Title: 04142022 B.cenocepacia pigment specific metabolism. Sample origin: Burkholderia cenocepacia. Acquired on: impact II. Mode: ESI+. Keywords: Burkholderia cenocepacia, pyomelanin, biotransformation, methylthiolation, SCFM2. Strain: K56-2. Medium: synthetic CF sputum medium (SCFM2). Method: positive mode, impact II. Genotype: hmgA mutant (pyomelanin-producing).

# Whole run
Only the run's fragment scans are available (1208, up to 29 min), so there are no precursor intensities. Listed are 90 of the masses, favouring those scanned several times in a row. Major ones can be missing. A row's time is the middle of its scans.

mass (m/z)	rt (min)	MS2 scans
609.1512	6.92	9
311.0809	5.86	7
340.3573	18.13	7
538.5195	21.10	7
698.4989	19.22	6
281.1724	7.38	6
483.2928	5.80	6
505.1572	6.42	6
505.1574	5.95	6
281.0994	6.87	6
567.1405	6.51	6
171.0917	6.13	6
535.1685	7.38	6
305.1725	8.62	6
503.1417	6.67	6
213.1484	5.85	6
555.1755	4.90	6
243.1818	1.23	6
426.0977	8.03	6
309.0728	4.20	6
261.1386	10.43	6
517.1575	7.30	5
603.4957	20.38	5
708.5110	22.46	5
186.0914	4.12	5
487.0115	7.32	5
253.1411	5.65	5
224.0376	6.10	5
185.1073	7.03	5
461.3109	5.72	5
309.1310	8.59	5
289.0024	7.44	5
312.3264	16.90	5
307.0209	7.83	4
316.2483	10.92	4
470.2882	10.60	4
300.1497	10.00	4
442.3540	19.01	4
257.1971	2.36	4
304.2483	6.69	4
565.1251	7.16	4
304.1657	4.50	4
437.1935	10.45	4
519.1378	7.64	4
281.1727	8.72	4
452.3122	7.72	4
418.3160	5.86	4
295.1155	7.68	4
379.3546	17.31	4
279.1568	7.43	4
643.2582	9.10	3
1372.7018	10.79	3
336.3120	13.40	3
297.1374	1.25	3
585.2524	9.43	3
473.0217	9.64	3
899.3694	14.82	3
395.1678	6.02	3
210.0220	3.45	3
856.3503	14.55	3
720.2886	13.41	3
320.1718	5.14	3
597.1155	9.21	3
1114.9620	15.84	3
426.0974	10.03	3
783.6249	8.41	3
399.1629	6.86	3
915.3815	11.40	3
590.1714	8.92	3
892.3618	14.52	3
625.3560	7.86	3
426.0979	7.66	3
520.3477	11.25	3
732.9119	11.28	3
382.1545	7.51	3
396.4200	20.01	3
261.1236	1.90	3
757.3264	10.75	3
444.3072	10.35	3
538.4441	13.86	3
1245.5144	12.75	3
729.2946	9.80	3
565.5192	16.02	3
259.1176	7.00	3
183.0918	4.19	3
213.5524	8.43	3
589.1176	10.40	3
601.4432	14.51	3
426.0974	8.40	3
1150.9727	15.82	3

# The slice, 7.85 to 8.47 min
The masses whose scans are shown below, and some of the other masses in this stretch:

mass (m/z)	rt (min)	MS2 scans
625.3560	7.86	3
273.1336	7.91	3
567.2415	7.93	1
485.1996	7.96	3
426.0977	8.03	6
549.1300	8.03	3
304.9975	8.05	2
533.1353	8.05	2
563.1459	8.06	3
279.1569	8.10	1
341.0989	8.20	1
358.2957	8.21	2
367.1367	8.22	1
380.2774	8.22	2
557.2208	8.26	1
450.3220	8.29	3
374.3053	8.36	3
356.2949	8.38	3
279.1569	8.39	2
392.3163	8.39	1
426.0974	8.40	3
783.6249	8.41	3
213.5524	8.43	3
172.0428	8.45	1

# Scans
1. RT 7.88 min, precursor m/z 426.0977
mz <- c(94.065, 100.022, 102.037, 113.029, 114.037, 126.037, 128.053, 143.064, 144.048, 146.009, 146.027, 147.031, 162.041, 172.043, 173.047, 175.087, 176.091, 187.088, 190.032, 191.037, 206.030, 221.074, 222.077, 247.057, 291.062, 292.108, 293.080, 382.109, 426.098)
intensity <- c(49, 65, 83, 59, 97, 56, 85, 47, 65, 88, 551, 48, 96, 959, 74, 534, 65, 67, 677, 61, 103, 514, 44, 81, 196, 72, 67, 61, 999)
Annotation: C18H24N3O3S3+; most likely C18H23N3O3S3 as [M+H]+. No structure assigned. Confidence 0.78.
Peak assignments: 426.098 = C18H24N3O3S3+ precursor | 382.109 = C17H24N3OS3+ | 291.062 = C14H15N2OS2+ | 221.074 = C11H13N2OS+ | 206.030 = C7H12NO2S2+ | 190.032 = C10H8NOS+ | 175.087 = C10H11N2O+ | 172.043 = C7H10NO2S+ | 162.041 = C6H12NS2+ | 146.027 = C5H8NO2S+ | 146.009 = C5H8NS2+ | 144.048 = C6H10NOS+ | 143.064 = C6H11N2S+ | 128.053 = C6H10NS+ | 126.037 = C6H8NS+ | 114.037 = C5H8NS+ | 102.037 = C4H8NS+ | 100.022 = C4H6NS+ | 94.065 = C6H8N+
Chance of each structure for C18H23N3O3S3 [M+H]+: CN1C(C(=O)O)CSC1C1CSC(C2CSC(c3ccccc3O)=N2)N1C (in silico), p=0.15 | other, p=0.85

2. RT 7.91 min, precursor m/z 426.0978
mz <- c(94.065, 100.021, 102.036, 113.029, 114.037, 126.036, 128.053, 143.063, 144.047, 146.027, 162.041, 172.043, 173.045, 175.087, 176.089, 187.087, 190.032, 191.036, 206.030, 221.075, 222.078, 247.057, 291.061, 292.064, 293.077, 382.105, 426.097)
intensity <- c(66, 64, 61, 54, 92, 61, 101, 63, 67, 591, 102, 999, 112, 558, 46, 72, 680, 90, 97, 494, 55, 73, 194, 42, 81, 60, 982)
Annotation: C18H24N3O3S3+; most likely C18H23N3O3S3 as [M+H]+. No structure assigned. Confidence 0.78.
Peak assignments: 426.097 = C18H24N3O3S3+ precursor | 293.077 = C14H17N2OS2+ | 291.061 = C14H15N2OS2+ | 221.075 = C11H13N2OS+ | 206.030 = C7H12NO2S2+ | 190.032 = C10H8NOS+ | 187.087 = C11H11N2O+ | 175.087 = C10H11N2O+ | 172.043 = C7H10NO2S+ | 162.041 = C6H12NS2+ | 146.027 = C5H8NO2S+ | 144.047 = C6H10NOS+ | 143.063 = C6H11N2S+ | 128.053 = C6H10NS+ | 126.036 = C6H8NS+ | 114.037 = C5H8NS+ | 102.036 = C4H8NS+ | 100.021 = C4H6NS+ | 94.065 = C6H8N+
Chance of each structure for C18H23N3O3S3 [M+H]+: CN1C(C(=O)O)CSC1C1CSC(C2CSC(c3ccccc3O)=N2)N1C (in silico), p=0.15 | other, p=0.85

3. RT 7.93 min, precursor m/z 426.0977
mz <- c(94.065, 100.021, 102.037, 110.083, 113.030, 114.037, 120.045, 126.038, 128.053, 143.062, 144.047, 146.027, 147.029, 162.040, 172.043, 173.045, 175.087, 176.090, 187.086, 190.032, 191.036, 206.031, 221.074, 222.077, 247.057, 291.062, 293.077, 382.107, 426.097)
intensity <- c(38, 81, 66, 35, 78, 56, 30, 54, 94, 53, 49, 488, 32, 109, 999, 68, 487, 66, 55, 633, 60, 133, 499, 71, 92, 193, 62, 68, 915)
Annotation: C18H24N3O3S3+; most likely C18H23N3O3S3 as [M+H]+. No structure assigned. Confidence 0.78.
Peak assignments: 426.097 = C18H24N3O3S3+ precursor | 382.107 = C17H24N3OS3+ | 293.077 = C14H17N2OS2+ | 291.062 = C14H15N2OS2+ | 221.074 = C11H13N2OS+ | 206.031 = C7H12NO2S2+ | 190.032 = C10H8NOS+ | 187.086 = C11H11N2O+ | 175.087 = C10H11N2O+ | 172.043 = C7H10NO2S+ | 162.040 = C6H12NS2+ | 146.027 = C5H8NO2S+ | 144.047 = C6H10NOS+ | 128.053 = C6H10NS+ | 126.038 = C6H8NS+ | 114.037 = C5H8NS+ | 102.037 = C4H8NS+ | 100.021 = C4H6NS+
Chance of each structure for C18H23N3O3S3 [M+H]+: CN1C(C(=O)O)CSC1C1CSC(C2CSC(c3ccccc3O)=N2)N1C (in silico), p=0.15 | other, p=0.85

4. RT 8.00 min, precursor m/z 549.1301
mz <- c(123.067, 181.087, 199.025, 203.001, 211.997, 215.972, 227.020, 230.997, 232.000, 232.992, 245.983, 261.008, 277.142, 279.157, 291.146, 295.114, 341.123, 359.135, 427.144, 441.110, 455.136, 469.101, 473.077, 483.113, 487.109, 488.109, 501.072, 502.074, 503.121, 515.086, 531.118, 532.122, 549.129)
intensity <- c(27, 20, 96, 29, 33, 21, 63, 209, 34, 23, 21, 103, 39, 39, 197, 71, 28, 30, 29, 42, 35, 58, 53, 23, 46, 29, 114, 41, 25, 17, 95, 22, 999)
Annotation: Losses from the precursor: H2O to 531.118. By mass alone: 123.067 C5H7N4+. Tentative formulas, best first: C23H25N4O10S+, score 0.13. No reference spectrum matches.

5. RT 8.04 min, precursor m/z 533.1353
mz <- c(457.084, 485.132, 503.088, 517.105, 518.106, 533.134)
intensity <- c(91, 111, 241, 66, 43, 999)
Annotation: Losses from the precursor: CH4S to 485.132. Tentative formulas, best first: C26H26N2NaO7S+, score 0.30. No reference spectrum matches.

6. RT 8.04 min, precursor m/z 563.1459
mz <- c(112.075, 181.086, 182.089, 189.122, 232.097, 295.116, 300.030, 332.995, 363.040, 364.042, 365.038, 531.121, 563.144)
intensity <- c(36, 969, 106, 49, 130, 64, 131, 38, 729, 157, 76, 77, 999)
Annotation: Formula: undetermined. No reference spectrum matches.

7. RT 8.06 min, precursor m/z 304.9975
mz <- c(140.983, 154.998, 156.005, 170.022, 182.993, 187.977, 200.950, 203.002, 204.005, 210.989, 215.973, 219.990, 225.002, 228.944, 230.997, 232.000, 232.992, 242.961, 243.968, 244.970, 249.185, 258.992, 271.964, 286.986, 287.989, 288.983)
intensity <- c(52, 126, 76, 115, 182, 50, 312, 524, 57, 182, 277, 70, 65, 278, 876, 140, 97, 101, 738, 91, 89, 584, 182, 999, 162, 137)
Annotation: Tentative composition C11H13O4S3+. Confidence 0.59.
Peak assignments: 286.986 = C11H11O3S3+ | 271.964 = C10H8O3S3+• | 258.992 = C10H11O2S3+ | 243.968 = C9H8O2S3+• | 230.997 = C9H11OS3+ | 228.944 = C8H5O2S3+ | 215.973 = C8H8OS3+• | 203.002 = C8H11S3+ | 200.950 = C7H5OS3+ | 182.993 = C8H7OS2+ | 170.022 = C8H10S2+• | 154.998 = C7H7S2+ | 140.983 = C6H5S2+
Chance of each structure for C11H12O4S3 [M+H]+: CSC1=C(CC(=O)O)C(=O)C(SC)=C(SC)C1=O (in silico), p=0.12 | other, p=0.88

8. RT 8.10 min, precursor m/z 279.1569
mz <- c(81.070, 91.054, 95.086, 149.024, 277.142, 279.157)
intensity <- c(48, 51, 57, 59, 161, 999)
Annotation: Tentative composition C14H24NaO4+. The call may need more than this one scan.

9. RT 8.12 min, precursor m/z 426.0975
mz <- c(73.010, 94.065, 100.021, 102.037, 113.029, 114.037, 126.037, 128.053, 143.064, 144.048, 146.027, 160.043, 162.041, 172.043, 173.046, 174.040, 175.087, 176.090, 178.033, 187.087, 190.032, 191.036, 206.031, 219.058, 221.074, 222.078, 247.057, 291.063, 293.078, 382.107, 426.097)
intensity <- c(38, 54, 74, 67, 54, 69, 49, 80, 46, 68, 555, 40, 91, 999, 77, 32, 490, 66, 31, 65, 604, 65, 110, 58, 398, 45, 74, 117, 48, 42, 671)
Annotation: C18H24N3O3S3+; most likely C18H23N3O3S3 as [M+H]+. No structure assigned. Confidence 0.77.
Peak assignments: 426.097 = C18H24N3O3S3+ precursor | 382.107 = C17H24N3OS3+ | 293.078 = C14H17N2OS2+ | 291.063 = C14H15N2OS2+ | 221.074 = C11H13N2OS+ | 219.058 = C11H11N2OS+ | 206.031 = C7H12NO2S2+ | 190.032 = C10H8NOS+ | 187.087 = C11H11N2O+ | 175.087 = C10H11N2O+ | 172.043 = C7H10NO2S+ | 162.041 = C6H12NS2+ | 146.027 = C5H8NO2S+ | 144.048 = C6H10NOS+ | 143.064 = C6H11N2S+ | 128.053 = C6H10NS+ | 126.037 = C6H8NS+ | 114.037 = C5H8NS+ | 102.037 = C4H8NS+ | 100.021 = C4H6NS+ | 94.065 = C6H8N+
Chance of each structure for C18H23N3O3S3 [M+H]+: CN1C(C(=O)O)CSC1C1CSC(C2CSC(c3ccccc3O)=N2)N1C (in silico), p=0.15 | other, p=0.85

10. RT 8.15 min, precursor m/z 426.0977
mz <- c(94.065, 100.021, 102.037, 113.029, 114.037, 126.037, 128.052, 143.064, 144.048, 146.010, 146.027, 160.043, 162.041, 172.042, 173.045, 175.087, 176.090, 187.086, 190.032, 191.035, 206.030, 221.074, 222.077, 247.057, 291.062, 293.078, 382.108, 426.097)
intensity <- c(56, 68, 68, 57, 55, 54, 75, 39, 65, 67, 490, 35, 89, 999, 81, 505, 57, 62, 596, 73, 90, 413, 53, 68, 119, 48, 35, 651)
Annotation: C18H24N3O3S3+; most likely C18H23N3O3S3 as [M+H]+. No structure assigned. Confidence 0.77.
Peak assignments: 426.097 = C18H24N3O3S3+ precursor | 293.078 = C14H17N2OS2+ | 291.062 = C14H15N2OS2+ | 221.074 = C11H13N2OS+ | 206.030 = C7H12NO2S2+ | 190.032 = C10H8NOS+ | 187.086 = C11H11N2O+ | 175.087 = C10H11N2O+ | 172.042 = C7H10NO2S+ | 162.041 = C6H12NS2+ | 146.027 = C5H8NO2S+ | 146.010 = C5H8NS2+ | 144.048 = C6H10NOS+ | 128.052 = C6H10NS+ | 126.037 = C6H8NS+ | 114.037 = C5H8NS+ | 102.037 = C4H8NS+ | 100.021 = C4H6NS+ | 94.065 = C6H8N+
Chance of each structure for C18H23N3O3S3 [M+H]+: CN1C(C(=O)O)CSC1C1CSC(C2CSC(c3ccccc3O)=N2)N1C (in silico), p=0.15 | other, p=0.85

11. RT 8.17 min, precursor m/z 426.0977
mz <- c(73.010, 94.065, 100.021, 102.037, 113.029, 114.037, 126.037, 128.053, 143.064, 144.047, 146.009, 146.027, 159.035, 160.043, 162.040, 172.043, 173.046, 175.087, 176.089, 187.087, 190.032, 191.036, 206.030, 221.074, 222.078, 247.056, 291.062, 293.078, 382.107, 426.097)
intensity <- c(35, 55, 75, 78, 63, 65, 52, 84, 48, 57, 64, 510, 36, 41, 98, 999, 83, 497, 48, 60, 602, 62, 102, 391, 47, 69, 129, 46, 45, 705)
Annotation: C18H24N3O3S3+; most likely C18H23N3O3S3 as [M+H]+. No structure assigned. Confidence 0.77.
Peak assignments: 426.097 = C18H24N3O3S3+ precursor | 382.107 = C17H24N3OS3+ | 293.078 = C14H17N2OS2+ | 291.062 = C14H15N2OS2+ | 247.056 = C9H15N2O2S2+ | 221.074 = C11H13N2OS+ | 206.030 = C7H12NO2S2+ | 190.032 = C10H8NOS+ | 187.087 = C11H11N2O+ | 175.087 = C10H11N2O+ | 172.043 = C7H10NO2S+ | 162.040 = C6H12NS2+ | 160.043 = C6H10NO2S+ | 146.027 = C5H8NO2S+ | 146.009 = C5H8NS2+ | 144.047 = C6H10NOS+ | 143.064 = C6H11N2S+ | 128.053 = C6H10NS+ | 126.037 = C6H8NS+ | 114.037 = C5H8NS+ | 102.037 = C4H8NS+ | 100.021 = C4H6NS+ | 94.065 = C6H8N+
Chance of each structure for C18H23N3O3S3 [M+H]+: CN1C(C(=O)O)CSC1C1CSC(C2CSC(c3ccccc3O)=N2)N1C (in silico), p=0.15 | other, p=0.85

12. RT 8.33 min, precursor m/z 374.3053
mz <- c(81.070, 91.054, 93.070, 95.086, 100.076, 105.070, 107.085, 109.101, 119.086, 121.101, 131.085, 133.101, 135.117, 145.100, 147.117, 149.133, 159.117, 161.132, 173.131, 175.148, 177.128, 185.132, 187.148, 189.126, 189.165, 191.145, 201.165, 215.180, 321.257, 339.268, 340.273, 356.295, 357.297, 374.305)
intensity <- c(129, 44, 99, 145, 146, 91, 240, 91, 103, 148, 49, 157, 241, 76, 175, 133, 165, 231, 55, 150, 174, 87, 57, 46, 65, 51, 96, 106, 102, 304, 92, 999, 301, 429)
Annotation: Tentative composition C24H40NO2+. Confidence 0.70.
Peak assignments: 374.305 = C24H40NO2+ precursor | 356.295 = C24H38NO+ | 339.268 = C24H35O+ | 321.257 = C24H33+ | 215.180 = C16H23+ | 201.165 = C15H21+ | 189.165 = C14H21+ | 189.126 = C13H17O+ | 187.148 = C14H19+ | 185.132 = C14H17+ | 177.128 = C12H17O+ | 175.148 = C13H19+ | 161.132 = C12H17+ | 159.117 = C12H15+ | 149.133 = C11H17+ | 147.117 = C11H15+ | 145.100 = C11H13+ | 135.117 = C10H15+ | 133.101 = C10H13+ | 131.085 = C10H11+ | 121.101 = C9H13+ | 119.086 = C9H11+ | 109.101 = C8H13+ | 107.085 = C8H11+ | 105.070 = C8H9+ | 100.076 = C5H10NO+ | 95.086 = C7H11+ | 93.070 = C7H9+ | 91.054 = C7H7+ | 81.070 = C6H9+
Chance of each structure: CC(CCC(N)=O)C1CCC2C3CC=C4CC(O)CCC4(C)C3CCC12C as [M+H]+, p=0.18 | CC(CCC(N)=O)C1CCC2C3C(O)CC4CC(O)CCC4(C)C3CCC12C as [M+H-H2O]+, p=0.05 | CC(CCC(N)=O)C1CCC2C3CC(O)C4CC(O)CCC4(C)C3CCC12C as [M+H-H2O]+ (in silico), p=0.04 | other, p=0.73

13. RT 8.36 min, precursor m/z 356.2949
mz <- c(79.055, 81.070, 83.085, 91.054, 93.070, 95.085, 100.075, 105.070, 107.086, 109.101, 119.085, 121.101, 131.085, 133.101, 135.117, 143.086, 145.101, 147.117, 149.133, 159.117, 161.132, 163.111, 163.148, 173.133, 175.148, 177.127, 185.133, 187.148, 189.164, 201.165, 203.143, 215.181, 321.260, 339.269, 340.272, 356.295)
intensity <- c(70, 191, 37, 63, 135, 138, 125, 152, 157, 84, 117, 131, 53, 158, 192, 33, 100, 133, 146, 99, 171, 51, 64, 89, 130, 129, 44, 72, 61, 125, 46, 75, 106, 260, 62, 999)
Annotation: C24H38NO+; most likely C24H41NO3 as [M+H-2H2O]+. No structure assigned. Confidence 0.81. Likely class: Steroids and steroid derivatives.
Peak assignments: 356.295 = C24H38NO+ precursor | 339.269 = C24H35O+ | 203.143 = C14H19O+ | 201.165 = C15H21+ | 189.164 = C14H21+ | 187.148 = C14H19+ | 185.133 = C14H17+ | 177.127 = C12H17O+ | 175.148 = C13H19+ | 163.148 = C12H19+ | 163.111 = C11H15O+ | 161.132 = C12H17+ | 159.117 = C12H15+ | 149.133 = C11H17+ | 147.117 = C11H15+ | 145.101 = C11H13+ | 143.086 = C11H11+ | 135.117 = C10H15+ | 133.101 = C10H13+ | 131.085 = C10H11+ | 121.101 = C9H13+ | 119.085 = C9H11+ | 109.101 = C8H13+ | 107.086 = C8H11+ | 105.070 = C8H9+ | 100.075 = C5H10NO+ | 95.085 = C7H11+ | 93.070 = C7H9+ | 91.054 = C7H7+ | 83.085 = C6H11+ | 81.070 = C6H9+ | 79.055 = C6H7+
Chance of each structure: CC(CCC(N)=O)C1CCC2C3CC(O)C4CC(O)CCC4(C)C3CCC12C as [M+H-2H2O]+ (in silico), p=0.08 | CC(CCC(N)=O)C1CCC2C3C(O)CC4CC(O)CCC4(C)C3CCC12C as [M+H-2H2O]+, p=0.04 | CC(CCC(N)=O)C1CCC2C3CC=C4CC(O)CCC4(C)C3CCC12C as [M+H-H2O]+, p=0.03 | other, p=0.85

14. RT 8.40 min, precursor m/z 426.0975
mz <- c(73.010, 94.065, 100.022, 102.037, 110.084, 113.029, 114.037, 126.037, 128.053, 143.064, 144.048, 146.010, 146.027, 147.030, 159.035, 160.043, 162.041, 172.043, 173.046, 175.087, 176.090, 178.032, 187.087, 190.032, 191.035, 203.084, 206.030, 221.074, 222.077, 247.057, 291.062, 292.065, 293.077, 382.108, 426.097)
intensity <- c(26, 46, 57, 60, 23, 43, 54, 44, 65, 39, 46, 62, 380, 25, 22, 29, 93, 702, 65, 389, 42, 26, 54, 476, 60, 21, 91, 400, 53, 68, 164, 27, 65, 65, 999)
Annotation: C18H24N3O3S3+; most likely C18H23N3O3S3 as [M+H]+. No structure assigned. Confidence 0.77.
Peak assignments: 426.097 = C18H24N3O3S3+ precursor | 382.108 = C17H24N3OS3+ | 293.077 = C14H17N2OS2+ | 291.062 = C14H15N2OS2+ | 221.074 = C11H13N2OS+ | 206.030 = C7H12NO2S2+ | 190.032 = C10H8NOS+ | 187.087 = C11H11N2O+ | 175.087 = C10H11N2O+ | 172.043 = C7H10NO2S+ | 162.041 = C6H12NS2+ | 160.043 = C6H10NO2S+ | 146.027 = C5H8NO2S+ | 146.010 = C5H8NS2+ | 144.048 = C6H10NOS+ | 143.064 = C6H11N2S+ | 128.053 = C6H10NS+ | 126.037 = C6H8NS+ | 114.037 = C5H8NS+ | 102.037 = C4H8NS+ | 100.022 = C4H6NS+ | 94.065 = C6H8N+
Chance of each structure for C18H23N3O3S3 [M+H]+: CN1C(C(=O)O)CSC1C1CSC(C2CSC(c3ccccc3O)=N2)N1C (in silico), p=0.15 | other, p=0.85

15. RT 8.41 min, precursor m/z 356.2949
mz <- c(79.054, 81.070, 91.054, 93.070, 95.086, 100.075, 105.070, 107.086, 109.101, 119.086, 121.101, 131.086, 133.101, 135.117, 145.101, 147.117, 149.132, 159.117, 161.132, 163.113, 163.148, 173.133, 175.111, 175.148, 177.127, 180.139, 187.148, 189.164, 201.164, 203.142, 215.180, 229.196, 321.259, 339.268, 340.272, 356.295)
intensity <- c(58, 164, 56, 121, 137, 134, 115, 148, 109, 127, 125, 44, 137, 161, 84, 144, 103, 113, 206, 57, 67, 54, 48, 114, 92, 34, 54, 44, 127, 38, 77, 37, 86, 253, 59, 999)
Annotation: Ion formula C24H38NO+; adduct and structure open. Confidence 0.99. Likely class: Steroids and steroid derivatives.
Peak assignments: 356.295 = C24H38NO+ precursor | 339.268 = C24H35O+ | 229.196 = C17H25+ | 215.180 = C16H23+ | 203.142 = C14H19O+ | 201.164 = C15H21+ | 189.164 = C14H21+ | 187.148 = C14H19+ | 180.139 = C11H18NO+ | 177.127 = C12H17O+ | 175.148 = C13H19+ | 175.111 = C12H15O+ | 173.133 = C13H17+ | 163.148 = C12H19+ | 163.113 = C11H15O+ | 161.132 = C12H17+ | 159.117 = C12H15+ | 149.132 = C11H17+ | 147.117 = C11H15+ | 145.101 = C11H13+ | 135.117 = C10H15+ | 133.101 = C10H13+ | 131.086 = C10H11+ | 121.101 = C9H13+ | 119.086 = C9H11+ | 109.101 = C8H13+ | 107.086 = C8H11+ | 105.070 = C8H9+ | 100.075 = C5H10NO+ | 95.086 = C7H11+ | 93.070 = C7H9+ | 91.054 = C7H7+ | 81.070 = C6H9+ | 79.054 = C6H7+

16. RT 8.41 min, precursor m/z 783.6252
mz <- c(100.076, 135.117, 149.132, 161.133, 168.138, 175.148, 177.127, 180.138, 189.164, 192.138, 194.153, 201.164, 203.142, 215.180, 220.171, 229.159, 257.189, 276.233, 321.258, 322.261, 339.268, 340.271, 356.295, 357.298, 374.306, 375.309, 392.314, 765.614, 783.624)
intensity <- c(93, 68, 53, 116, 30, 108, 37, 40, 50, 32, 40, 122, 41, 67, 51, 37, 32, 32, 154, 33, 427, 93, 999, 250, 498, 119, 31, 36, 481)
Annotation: Appears at about the same time as scan 13, and the two masses fit one molecule, C24H41NO3, as [M+H-2H2O]+ there and [2M+H]+ here. That would make the ion C48H83N2O6+.
Peak assignments: 783.624 = C48H83N2O6+ precursor | 374.306 = C24H40NO2+ | 356.295 = C24H38NO+ | 339.268 = C24H35O+ | 321.258 = C24H33+ | 215.180 = C16H23+ | 203.142 = C14H19O+ | 201.164 = C15H21+ | 189.164 = C14H21+ | 175.148 = C13H19+ | 161.133 = C12H17+ | 149.132 = C11H17+ | 135.117 = C10H15+ | 100.076 = C5H10NO+

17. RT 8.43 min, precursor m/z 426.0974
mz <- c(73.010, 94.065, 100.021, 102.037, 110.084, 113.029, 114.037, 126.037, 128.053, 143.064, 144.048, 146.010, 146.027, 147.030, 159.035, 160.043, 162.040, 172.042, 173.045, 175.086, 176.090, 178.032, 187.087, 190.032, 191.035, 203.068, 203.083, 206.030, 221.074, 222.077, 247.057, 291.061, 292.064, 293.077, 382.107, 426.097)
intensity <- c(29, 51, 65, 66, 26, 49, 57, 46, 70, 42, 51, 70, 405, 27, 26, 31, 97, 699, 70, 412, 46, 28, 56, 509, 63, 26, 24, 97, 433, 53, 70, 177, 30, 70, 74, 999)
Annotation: C18H24N3O3S3+; most likely C18H23N3O3S3 as [M+H]+. No structure assigned. Confidence 0.77.
Peak assignments: 426.097 = C18H24N3O3S3+ precursor | 382.107 = C17H24N3OS3+ | 293.077 = C14H17N2OS2+ | 291.061 = C14H15N2OS2+ | 221.074 = C11H13N2OS+ | 206.030 = C7H12NO2S2+ | 190.032 = C10H8NOS+ | 187.087 = C11H11N2O+ | 175.086 = C10H11N2O+ | 172.042 = C7H10NO2S+ | 162.040 = C6H12NS2+ | 160.043 = C6H10NO2S+ | 146.027 = C5H8NO2S+ | 146.010 = C5H8NS2+ | 144.048 = C6H10NOS+ | 143.064 = C6H11N2S+ | 128.053 = C6H10NS+ | 126.037 = C6H8NS+ | 114.037 = C5H8NS+ | 102.037 = C4H8NS+ | 100.021 = C4H6NS+ | 94.065 = C6H8N+ | 73.010 = C3H5S+
Chance of each structure for C18H23N3O3S3 [M+H]+: CN1C(C(=O)O)CSC1C1CSC(C2CSC(c3ccccc3O)=N2)N1C (in silico), p=0.15 | other, p=0.85

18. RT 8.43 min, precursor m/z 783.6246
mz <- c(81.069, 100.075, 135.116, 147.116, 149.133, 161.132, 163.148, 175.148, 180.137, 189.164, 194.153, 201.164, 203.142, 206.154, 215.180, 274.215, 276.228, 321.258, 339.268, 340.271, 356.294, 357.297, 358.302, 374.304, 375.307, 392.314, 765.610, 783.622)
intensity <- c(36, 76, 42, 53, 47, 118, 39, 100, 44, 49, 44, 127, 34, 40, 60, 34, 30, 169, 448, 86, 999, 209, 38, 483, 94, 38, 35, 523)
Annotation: Appears at about the same time as scan 13, and together they fit one molecule, C24H41NO3, as [M+H-2H2O]+ there and [2M+H]+ here. That would make the ion C48H83N2O6+.
Peak assignments: 783.622 = C48H83N2O6+ precursor | 374.304 = C24H40NO2+ | 356.294 = C24H38NO+ | 339.268 = C24H35O+ | 321.258 = C24H33+ | 215.180 = C16H23+ | 201.164 = C15H21+ | 189.164 = C14H21+ | 175.148 = C13H19+ | 161.132 = C12H17+ | 149.133 = C11H17+ | 147.116 = C11H15+ | 135.116 = C10H15+ | 100.075 = C5H10NO+

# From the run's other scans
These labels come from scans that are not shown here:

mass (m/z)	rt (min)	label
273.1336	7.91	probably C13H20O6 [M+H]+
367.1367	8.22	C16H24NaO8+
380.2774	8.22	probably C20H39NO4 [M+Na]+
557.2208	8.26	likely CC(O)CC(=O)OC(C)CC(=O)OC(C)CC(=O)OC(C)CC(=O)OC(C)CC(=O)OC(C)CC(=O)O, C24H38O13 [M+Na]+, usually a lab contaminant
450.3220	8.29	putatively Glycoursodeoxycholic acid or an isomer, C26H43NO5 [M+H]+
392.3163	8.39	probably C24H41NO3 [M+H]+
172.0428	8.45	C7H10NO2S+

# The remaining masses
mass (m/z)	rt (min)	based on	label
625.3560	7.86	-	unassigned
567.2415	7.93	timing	probably [2M+Na]+ of the molecule that gives 273.1336 (C13H20O6)
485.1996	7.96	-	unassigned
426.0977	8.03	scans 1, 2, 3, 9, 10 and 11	probably C18H23N3O3S3 [M+H]+
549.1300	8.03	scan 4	unassigned
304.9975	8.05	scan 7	tentatively C11H13O4S3+
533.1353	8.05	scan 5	unassigned
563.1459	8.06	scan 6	unassigned
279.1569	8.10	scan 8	tentatively C14H24NaO4+
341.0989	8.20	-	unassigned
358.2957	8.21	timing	probably [M+H]+ of the molecule that gives 380.2774 (C20H39NO4)
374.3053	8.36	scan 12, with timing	probably [M+H-H2O]+ of the molecule that gives 392.3163 (C24H41NO3)
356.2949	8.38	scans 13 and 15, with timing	probably [M+H-2H2O]+ of the molecule that gives 392.3163 (C24H41NO3)
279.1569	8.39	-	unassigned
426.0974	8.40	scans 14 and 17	probably C18H23N3O3S3 [M+H]+
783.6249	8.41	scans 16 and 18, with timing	probably [2M+H]+ of the molecule that gives 392.3163 (C24H41NO3)
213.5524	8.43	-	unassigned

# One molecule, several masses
- At 7.91 min, 2 masses probably come from one molecule, C13H20O6: 273.1336 [M+H]+ and 567.2415 [2M+Na]+.
- At 8.22 min, 2 masses probably come from one molecule, C20H39NO4: 380.2774 [M+Na]+ and 358.2957 [M+H]+.
- At 8.39 min, 4 masses probably come from one molecule, C24H41NO3: 392.3163 [M+H]+, 374.3053 [M+H-H2O]+, 356.2949 [M+H-2H2O]+ and 783.6249 [2M+H]+.